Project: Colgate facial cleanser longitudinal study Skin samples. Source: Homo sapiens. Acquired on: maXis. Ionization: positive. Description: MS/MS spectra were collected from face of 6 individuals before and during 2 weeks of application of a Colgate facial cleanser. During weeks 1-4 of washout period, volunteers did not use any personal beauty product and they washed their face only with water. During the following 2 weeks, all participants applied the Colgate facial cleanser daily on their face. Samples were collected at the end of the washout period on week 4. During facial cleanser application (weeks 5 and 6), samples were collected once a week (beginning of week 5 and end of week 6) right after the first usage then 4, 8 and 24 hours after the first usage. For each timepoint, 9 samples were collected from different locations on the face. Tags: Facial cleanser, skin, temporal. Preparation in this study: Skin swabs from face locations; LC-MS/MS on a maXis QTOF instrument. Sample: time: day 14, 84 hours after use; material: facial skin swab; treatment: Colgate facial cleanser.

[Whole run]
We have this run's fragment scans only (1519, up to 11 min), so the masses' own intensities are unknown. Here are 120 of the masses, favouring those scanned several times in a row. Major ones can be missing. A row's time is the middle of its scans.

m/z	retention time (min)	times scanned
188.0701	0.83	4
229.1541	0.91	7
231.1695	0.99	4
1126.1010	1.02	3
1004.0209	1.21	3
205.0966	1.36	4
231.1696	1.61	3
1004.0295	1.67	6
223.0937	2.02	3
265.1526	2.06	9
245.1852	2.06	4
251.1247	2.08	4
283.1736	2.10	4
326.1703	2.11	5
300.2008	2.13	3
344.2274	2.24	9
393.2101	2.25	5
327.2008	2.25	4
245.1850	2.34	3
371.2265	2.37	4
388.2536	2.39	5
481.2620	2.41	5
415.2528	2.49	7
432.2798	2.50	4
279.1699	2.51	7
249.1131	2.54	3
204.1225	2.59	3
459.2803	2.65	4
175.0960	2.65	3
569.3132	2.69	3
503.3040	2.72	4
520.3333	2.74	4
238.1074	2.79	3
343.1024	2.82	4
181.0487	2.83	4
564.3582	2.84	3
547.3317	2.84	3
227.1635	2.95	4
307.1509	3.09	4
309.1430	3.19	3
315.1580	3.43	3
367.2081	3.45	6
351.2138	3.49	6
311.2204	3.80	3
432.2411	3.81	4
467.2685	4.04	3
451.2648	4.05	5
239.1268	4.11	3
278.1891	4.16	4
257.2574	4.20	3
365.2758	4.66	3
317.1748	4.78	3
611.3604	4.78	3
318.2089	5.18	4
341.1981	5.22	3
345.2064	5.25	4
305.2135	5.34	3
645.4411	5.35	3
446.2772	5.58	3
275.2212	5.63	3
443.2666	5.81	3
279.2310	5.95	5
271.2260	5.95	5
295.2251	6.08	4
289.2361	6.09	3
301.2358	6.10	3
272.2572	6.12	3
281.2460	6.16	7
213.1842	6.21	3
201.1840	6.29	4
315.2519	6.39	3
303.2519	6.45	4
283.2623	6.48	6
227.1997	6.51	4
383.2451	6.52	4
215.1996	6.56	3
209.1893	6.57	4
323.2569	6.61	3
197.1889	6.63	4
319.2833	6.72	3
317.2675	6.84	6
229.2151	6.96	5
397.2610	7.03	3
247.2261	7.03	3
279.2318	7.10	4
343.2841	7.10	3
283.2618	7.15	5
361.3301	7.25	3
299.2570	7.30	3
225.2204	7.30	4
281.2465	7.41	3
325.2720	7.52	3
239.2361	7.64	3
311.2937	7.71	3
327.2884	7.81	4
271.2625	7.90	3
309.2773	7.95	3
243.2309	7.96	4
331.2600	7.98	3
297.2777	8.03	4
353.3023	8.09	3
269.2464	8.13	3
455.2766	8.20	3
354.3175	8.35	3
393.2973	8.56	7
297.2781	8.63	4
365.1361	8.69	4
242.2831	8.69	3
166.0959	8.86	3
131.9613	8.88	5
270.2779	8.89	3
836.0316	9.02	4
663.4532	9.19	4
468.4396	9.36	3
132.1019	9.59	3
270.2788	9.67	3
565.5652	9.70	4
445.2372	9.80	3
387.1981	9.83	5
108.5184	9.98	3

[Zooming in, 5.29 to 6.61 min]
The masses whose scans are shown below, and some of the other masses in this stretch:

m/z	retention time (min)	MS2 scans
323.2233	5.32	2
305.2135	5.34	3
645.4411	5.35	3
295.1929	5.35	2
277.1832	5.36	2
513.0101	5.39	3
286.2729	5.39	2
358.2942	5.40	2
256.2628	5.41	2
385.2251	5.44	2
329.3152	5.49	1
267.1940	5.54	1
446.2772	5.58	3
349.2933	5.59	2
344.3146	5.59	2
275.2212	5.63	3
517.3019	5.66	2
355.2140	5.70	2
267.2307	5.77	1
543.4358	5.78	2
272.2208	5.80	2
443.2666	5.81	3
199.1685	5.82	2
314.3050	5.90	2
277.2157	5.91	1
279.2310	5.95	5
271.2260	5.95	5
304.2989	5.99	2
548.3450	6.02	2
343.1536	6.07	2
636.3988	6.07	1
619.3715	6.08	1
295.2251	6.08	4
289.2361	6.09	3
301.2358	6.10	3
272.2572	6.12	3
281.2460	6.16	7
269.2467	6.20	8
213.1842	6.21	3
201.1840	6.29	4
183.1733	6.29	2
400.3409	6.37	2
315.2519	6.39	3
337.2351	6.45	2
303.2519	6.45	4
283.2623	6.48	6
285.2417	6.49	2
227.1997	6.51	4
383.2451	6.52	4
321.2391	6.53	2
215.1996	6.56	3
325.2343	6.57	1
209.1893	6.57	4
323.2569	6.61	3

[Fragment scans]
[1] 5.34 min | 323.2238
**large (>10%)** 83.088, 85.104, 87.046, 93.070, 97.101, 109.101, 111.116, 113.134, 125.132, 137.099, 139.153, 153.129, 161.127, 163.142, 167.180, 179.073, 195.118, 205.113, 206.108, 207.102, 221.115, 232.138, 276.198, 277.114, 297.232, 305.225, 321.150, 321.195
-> Low-mass fragments fit 167.180 C12H23+, 125.132 C9H17+, 111.116 C8H15+, 109.101 C8H13+, 97.101 C7H13+, 93.070 C7H9+.

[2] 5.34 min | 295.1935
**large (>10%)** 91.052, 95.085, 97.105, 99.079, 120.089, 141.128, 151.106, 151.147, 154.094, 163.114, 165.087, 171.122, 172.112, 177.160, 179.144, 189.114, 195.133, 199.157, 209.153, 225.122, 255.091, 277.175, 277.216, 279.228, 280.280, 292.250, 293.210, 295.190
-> Low-mass fragments fit 172.112 C12H14N+, 95.085 C7H11+.

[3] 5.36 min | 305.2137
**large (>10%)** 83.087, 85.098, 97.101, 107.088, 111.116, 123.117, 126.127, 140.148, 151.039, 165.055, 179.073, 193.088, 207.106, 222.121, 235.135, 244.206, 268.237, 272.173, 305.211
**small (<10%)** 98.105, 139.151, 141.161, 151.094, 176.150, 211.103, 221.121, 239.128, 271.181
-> Tentative composition C16H33O3S+. This scan alone may not settle the call.
Peak assignments:
  m/z 305.211 C16H33O3S+ (precursor)
  m/z 235.135 C11H23O3S+
  m/z 221.121 C10H21O3S+
  m/z 193.088 C8H17O3S+
  m/z 179.073 C7H15O3S+
  m/z 123.117 C9H15+
  m/z 111.116 C8H15+
  m/z 97.101 C7H13+

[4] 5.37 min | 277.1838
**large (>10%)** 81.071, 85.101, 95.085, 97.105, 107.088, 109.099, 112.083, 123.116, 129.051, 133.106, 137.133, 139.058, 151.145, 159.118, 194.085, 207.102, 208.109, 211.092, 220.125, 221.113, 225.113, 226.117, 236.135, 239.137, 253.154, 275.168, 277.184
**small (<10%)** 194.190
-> Tentative composition C14H29O3S+. This scan alone may not settle the call.

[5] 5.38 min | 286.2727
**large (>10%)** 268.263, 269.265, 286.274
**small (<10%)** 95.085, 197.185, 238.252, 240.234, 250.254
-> [M+H]+ of C17H35NO2; a weak lead is 1-aminoheptadec-3-ene-1,2-diol, CCCCCCCCCCCCCC=CC(O)C(N)O or something close to it.
Peak assignments:
  m/z 286.274 C17H36NO2+ (precursor)
  m/z 268.263 C17H34NO+
  m/z 238.252 C16H32N+

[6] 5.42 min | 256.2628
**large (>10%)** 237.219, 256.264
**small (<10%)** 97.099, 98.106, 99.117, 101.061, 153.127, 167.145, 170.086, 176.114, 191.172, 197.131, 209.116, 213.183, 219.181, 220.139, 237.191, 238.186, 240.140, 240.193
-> Low-mass fragments fit 99.117 C7H15+.

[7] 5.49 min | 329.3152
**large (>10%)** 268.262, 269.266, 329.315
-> Likely formula C19H40N2O2 ([M+H]+, ion C19H41N2O2+).
Peak assignments:
  m/z 329.315 C19H41N2O2+ (precursor)
  m/z 268.262 C17H34NO+
Candidates for C19H40N2O2 [M+H]+, with the chance of each:
  N,N-dimethyl-3-(tetradecanoylamino)propan-1-amine oxide, CCCCCCCCCCCCCC(=O)NCCC[N+](C)(C)[O-]: 0.46
  something else: 0.54

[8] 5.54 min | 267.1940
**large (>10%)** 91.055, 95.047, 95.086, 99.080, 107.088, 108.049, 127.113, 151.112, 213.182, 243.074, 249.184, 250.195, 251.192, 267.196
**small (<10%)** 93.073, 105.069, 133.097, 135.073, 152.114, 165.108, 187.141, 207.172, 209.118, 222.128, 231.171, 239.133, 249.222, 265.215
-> Ion formula C16H27O3+; adduct and structure open.
Peak assignments:
  m/z 267.196 C16H27O3+ (precursor)
  m/z 249.184 C16H25O2+
  m/z 209.118 C12H17O3+
  m/z 151.112 C10H15O+
  m/z 105.069 C8H9+
  m/z 99.080 C6H11O+
  m/z 95.086 C7H11+

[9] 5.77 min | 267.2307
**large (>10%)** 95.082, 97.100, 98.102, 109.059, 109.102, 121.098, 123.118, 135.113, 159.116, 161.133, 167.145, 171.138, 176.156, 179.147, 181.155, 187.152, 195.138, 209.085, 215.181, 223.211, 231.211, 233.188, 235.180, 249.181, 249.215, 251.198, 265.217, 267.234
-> Ion formula C17H31O2+; adduct and structure open. Some main peaks are unassigned, so the spectrum may be mixed.

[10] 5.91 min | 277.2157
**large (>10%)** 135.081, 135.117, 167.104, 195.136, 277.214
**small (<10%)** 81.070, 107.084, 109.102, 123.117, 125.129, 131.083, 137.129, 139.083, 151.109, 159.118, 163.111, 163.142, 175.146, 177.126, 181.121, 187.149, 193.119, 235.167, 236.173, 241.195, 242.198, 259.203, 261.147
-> Ion formula C18H29O2+; adduct and structure open.
Peak assignments:
  m/z 277.214 C18H29O2+ (precursor)
  m/z 259.203 C18H27O+
  m/z 241.195 C18H25+
  m/z 235.167 C15H23O2+
  m/z 195.136 C12H19O2+
  m/z 187.149 C14H19+
  m/z 181.121 C11H17O2+
  m/z 177.126 C12H17O+
  m/z 163.111 C11H15O+
  m/z 135.117 C10H15+
  m/z 135.081 C9H11O+
  m/z 123.117 C9H15+
  m/z 109.102 C8H13+
  m/z 107.084 C8H11+
  m/z 81.070 C6H9+

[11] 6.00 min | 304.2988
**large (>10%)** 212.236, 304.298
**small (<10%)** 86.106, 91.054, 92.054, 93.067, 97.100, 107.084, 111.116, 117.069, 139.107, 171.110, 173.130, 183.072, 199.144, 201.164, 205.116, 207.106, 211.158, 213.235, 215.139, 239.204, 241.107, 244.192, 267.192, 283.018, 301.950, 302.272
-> Ion formula C21H38N+; adduct and structure open. Class: Benzene and substituted derivatives.
Peak assignments:
  m/z 304.298 C21H38N+ (precursor)
  m/z 212.236 C14H30N+
  m/z 117.069 C9H9+
  m/z 111.116 C8H15+
  m/z 97.100 C7H13+
  m/z 91.054 C7H7+

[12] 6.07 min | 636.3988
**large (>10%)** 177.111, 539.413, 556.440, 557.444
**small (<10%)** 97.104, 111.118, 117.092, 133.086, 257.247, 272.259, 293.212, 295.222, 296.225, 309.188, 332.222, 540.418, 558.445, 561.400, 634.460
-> Tentative composition C28H62NO12S+. This scan alone may not settle the call.

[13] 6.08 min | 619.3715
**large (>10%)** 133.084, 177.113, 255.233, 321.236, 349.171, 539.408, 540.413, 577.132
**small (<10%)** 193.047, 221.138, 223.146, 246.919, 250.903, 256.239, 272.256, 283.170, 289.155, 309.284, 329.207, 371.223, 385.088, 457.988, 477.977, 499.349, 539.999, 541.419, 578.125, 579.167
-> Tentative composition C28H59O12S+. Another ion of the same compound would help confirm this. Some main peaks are unassigned, so the spectrum may be mixed.

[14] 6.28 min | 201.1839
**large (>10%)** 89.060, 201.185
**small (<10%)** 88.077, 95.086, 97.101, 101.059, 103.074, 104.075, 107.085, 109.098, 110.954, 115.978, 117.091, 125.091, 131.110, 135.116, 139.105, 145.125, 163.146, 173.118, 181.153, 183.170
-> Likely formula C12H24O2 ([M+H]+, ion C12H25O2+). Class: Fatty Acyls. This scan alone may not settle the call.
Peak assignments:
  m/z 201.185 C12H25O2+ (precursor)
  m/z 135.116 C10H15+
  m/z 117.091 C6H13O2+
  m/z 107.085 C8H11+
  m/z 103.074 C5H11O2+
  m/z 101.059 C5H9O2+
  m/z 97.101 C7H13+
  m/z 95.086 C7H11+

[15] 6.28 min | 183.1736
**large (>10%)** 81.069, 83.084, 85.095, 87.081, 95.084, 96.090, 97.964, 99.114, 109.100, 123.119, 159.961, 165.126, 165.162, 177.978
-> Elutes with scan 14, and the two masses fit one molecule, C12H24O2, as [M+H]+ there and [M+H-H2O]+ here. The ion is then C12H23O+.

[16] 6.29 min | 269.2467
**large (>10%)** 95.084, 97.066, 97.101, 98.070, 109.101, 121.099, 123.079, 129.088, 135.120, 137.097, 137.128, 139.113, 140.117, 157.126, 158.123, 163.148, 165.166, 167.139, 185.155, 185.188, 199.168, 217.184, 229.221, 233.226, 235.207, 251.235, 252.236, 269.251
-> Neutral losses: H2O to 251.235, 2 H2O to 233.226. Ranked ion formulas (unconfirmed): C17H33O2+, score 0.83. Assuming C17H33O2+: peaks explained: 251.235 C17H31O+, 233.226 C17H29+, 199.168 C12H23O2+, 137.097 C9H13O+, 109.101 C8H13+, 97.101 C7H13+, 95.084 C7H11+.

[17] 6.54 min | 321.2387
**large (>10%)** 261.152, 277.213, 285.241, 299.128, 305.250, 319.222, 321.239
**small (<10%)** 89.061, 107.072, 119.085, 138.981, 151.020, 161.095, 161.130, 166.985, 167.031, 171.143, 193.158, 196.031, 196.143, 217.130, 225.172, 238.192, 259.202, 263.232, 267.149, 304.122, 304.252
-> Tentative composition C18H34NaO3+. This scan alone may not settle the call.

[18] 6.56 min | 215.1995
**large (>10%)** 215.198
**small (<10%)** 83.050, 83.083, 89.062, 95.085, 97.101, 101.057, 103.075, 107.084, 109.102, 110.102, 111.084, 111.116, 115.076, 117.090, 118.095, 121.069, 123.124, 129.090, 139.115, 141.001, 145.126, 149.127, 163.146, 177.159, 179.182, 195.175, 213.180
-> Tentative composition C13H27O2+.

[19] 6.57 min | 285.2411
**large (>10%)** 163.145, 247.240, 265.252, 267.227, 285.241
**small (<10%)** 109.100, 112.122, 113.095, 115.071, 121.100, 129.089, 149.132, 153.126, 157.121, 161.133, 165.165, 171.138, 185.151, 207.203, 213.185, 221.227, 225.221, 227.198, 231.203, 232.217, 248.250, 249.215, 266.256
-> Tentative composition C17H33O3+.

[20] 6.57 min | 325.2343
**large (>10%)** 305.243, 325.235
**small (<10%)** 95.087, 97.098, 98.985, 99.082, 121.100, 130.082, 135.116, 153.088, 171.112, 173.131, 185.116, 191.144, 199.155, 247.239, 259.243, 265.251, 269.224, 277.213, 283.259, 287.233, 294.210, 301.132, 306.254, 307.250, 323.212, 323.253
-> Ion formula C19H33O4+; adduct and structure open. This scan alone may not settle the call.

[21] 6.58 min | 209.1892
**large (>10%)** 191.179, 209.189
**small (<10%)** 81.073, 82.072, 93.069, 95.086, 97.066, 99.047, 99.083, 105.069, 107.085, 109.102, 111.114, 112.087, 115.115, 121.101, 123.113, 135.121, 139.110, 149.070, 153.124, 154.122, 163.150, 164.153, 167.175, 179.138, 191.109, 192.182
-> Likely formula C14H26O2 ([M+H-H2O]+, ion C14H25O+). This scan alone may not settle the call.
Peak assignments:
  m/z 209.189 C14H25O+ (precursor)
  m/z 191.179 C14H23+
  m/z 121.101 C9H13+
  m/z 109.102 C8H13+
  m/z 107.085 C8H11+
  m/z 105.069 C8H9+
  m/z 95.086 C7H11+
  m/z 93.069 C7H9+

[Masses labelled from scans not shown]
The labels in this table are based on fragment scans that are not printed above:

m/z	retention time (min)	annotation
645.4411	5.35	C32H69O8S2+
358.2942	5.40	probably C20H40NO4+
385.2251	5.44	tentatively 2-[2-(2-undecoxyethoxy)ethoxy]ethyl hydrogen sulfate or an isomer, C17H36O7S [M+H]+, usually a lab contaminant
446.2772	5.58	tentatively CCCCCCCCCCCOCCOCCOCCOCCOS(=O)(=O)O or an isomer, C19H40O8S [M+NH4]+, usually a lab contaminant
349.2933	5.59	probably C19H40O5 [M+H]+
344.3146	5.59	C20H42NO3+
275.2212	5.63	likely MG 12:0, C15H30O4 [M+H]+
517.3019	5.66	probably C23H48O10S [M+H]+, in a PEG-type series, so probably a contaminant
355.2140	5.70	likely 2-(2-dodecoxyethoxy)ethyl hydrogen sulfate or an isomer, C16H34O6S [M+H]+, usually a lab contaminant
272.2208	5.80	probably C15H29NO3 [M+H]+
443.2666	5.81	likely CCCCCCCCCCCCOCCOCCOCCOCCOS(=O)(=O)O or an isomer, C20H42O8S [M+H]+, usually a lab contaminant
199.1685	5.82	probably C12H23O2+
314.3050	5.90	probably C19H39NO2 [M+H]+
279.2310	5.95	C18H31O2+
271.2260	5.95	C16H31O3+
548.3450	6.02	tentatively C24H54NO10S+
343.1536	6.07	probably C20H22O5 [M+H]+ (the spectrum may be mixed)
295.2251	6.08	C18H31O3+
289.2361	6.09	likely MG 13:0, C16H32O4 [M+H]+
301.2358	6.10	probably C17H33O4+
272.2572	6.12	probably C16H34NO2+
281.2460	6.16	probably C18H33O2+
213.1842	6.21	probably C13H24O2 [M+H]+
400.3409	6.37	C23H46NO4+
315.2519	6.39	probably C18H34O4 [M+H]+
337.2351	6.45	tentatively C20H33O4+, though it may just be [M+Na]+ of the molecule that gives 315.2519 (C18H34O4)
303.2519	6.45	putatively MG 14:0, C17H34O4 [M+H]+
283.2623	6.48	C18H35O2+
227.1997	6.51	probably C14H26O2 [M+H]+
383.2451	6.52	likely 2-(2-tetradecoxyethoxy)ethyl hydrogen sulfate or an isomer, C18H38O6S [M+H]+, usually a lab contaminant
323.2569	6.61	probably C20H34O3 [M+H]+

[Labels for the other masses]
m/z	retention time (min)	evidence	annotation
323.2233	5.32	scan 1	unknown
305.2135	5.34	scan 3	tentatively C16H33O3S+
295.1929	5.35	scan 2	unknown
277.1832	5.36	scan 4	tentatively C14H29O3S+
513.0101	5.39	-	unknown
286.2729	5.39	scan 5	tentatively 1-aminoheptadec-3-ene-1,2-diol or an isomer, C17H35NO2 [M+H]+
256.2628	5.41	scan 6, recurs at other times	unknown (perhaps background, or a peak's tail)
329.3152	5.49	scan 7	probably C19H40N2O2 [M+H]+
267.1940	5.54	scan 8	C16H27O3+
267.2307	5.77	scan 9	probably C17H31O2+ (the spectrum may be mixed)
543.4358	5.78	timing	probably [2M+H]+ of the molecule that gives 272.2208 (C15H29NO3)
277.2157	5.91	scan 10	C18H29O2+
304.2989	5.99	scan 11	C21H38N+
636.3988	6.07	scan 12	tentatively C28H62NO12S+
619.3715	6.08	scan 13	tentatively C28H59O12S+ (the spectrum may be mixed)
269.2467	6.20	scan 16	unknown
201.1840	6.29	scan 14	probably C12H24O2 [M+H]+
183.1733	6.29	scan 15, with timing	probably [M+H-H2O]+ of the molecule that gives 201.1840 (C12H24O2)
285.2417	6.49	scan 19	tentatively C17H33O3+
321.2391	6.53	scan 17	tentatively C18H34NaO3+
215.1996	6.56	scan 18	tentatively C13H27O2+
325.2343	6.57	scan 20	probably C19H33O4+
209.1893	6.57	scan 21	probably C14H26O2 [M+H-H2O]+

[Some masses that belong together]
- At 5.80 min, 2 masses probably come from one molecule, C15H29NO3: 272.2208 [M+H]+ and 543.4358 [2M+H]+.
- At 6.29 min, 2 masses probably come from one molecule, C12H24O2: 201.1840 [M+H]+ and 183.1733 [M+H-H2O]+.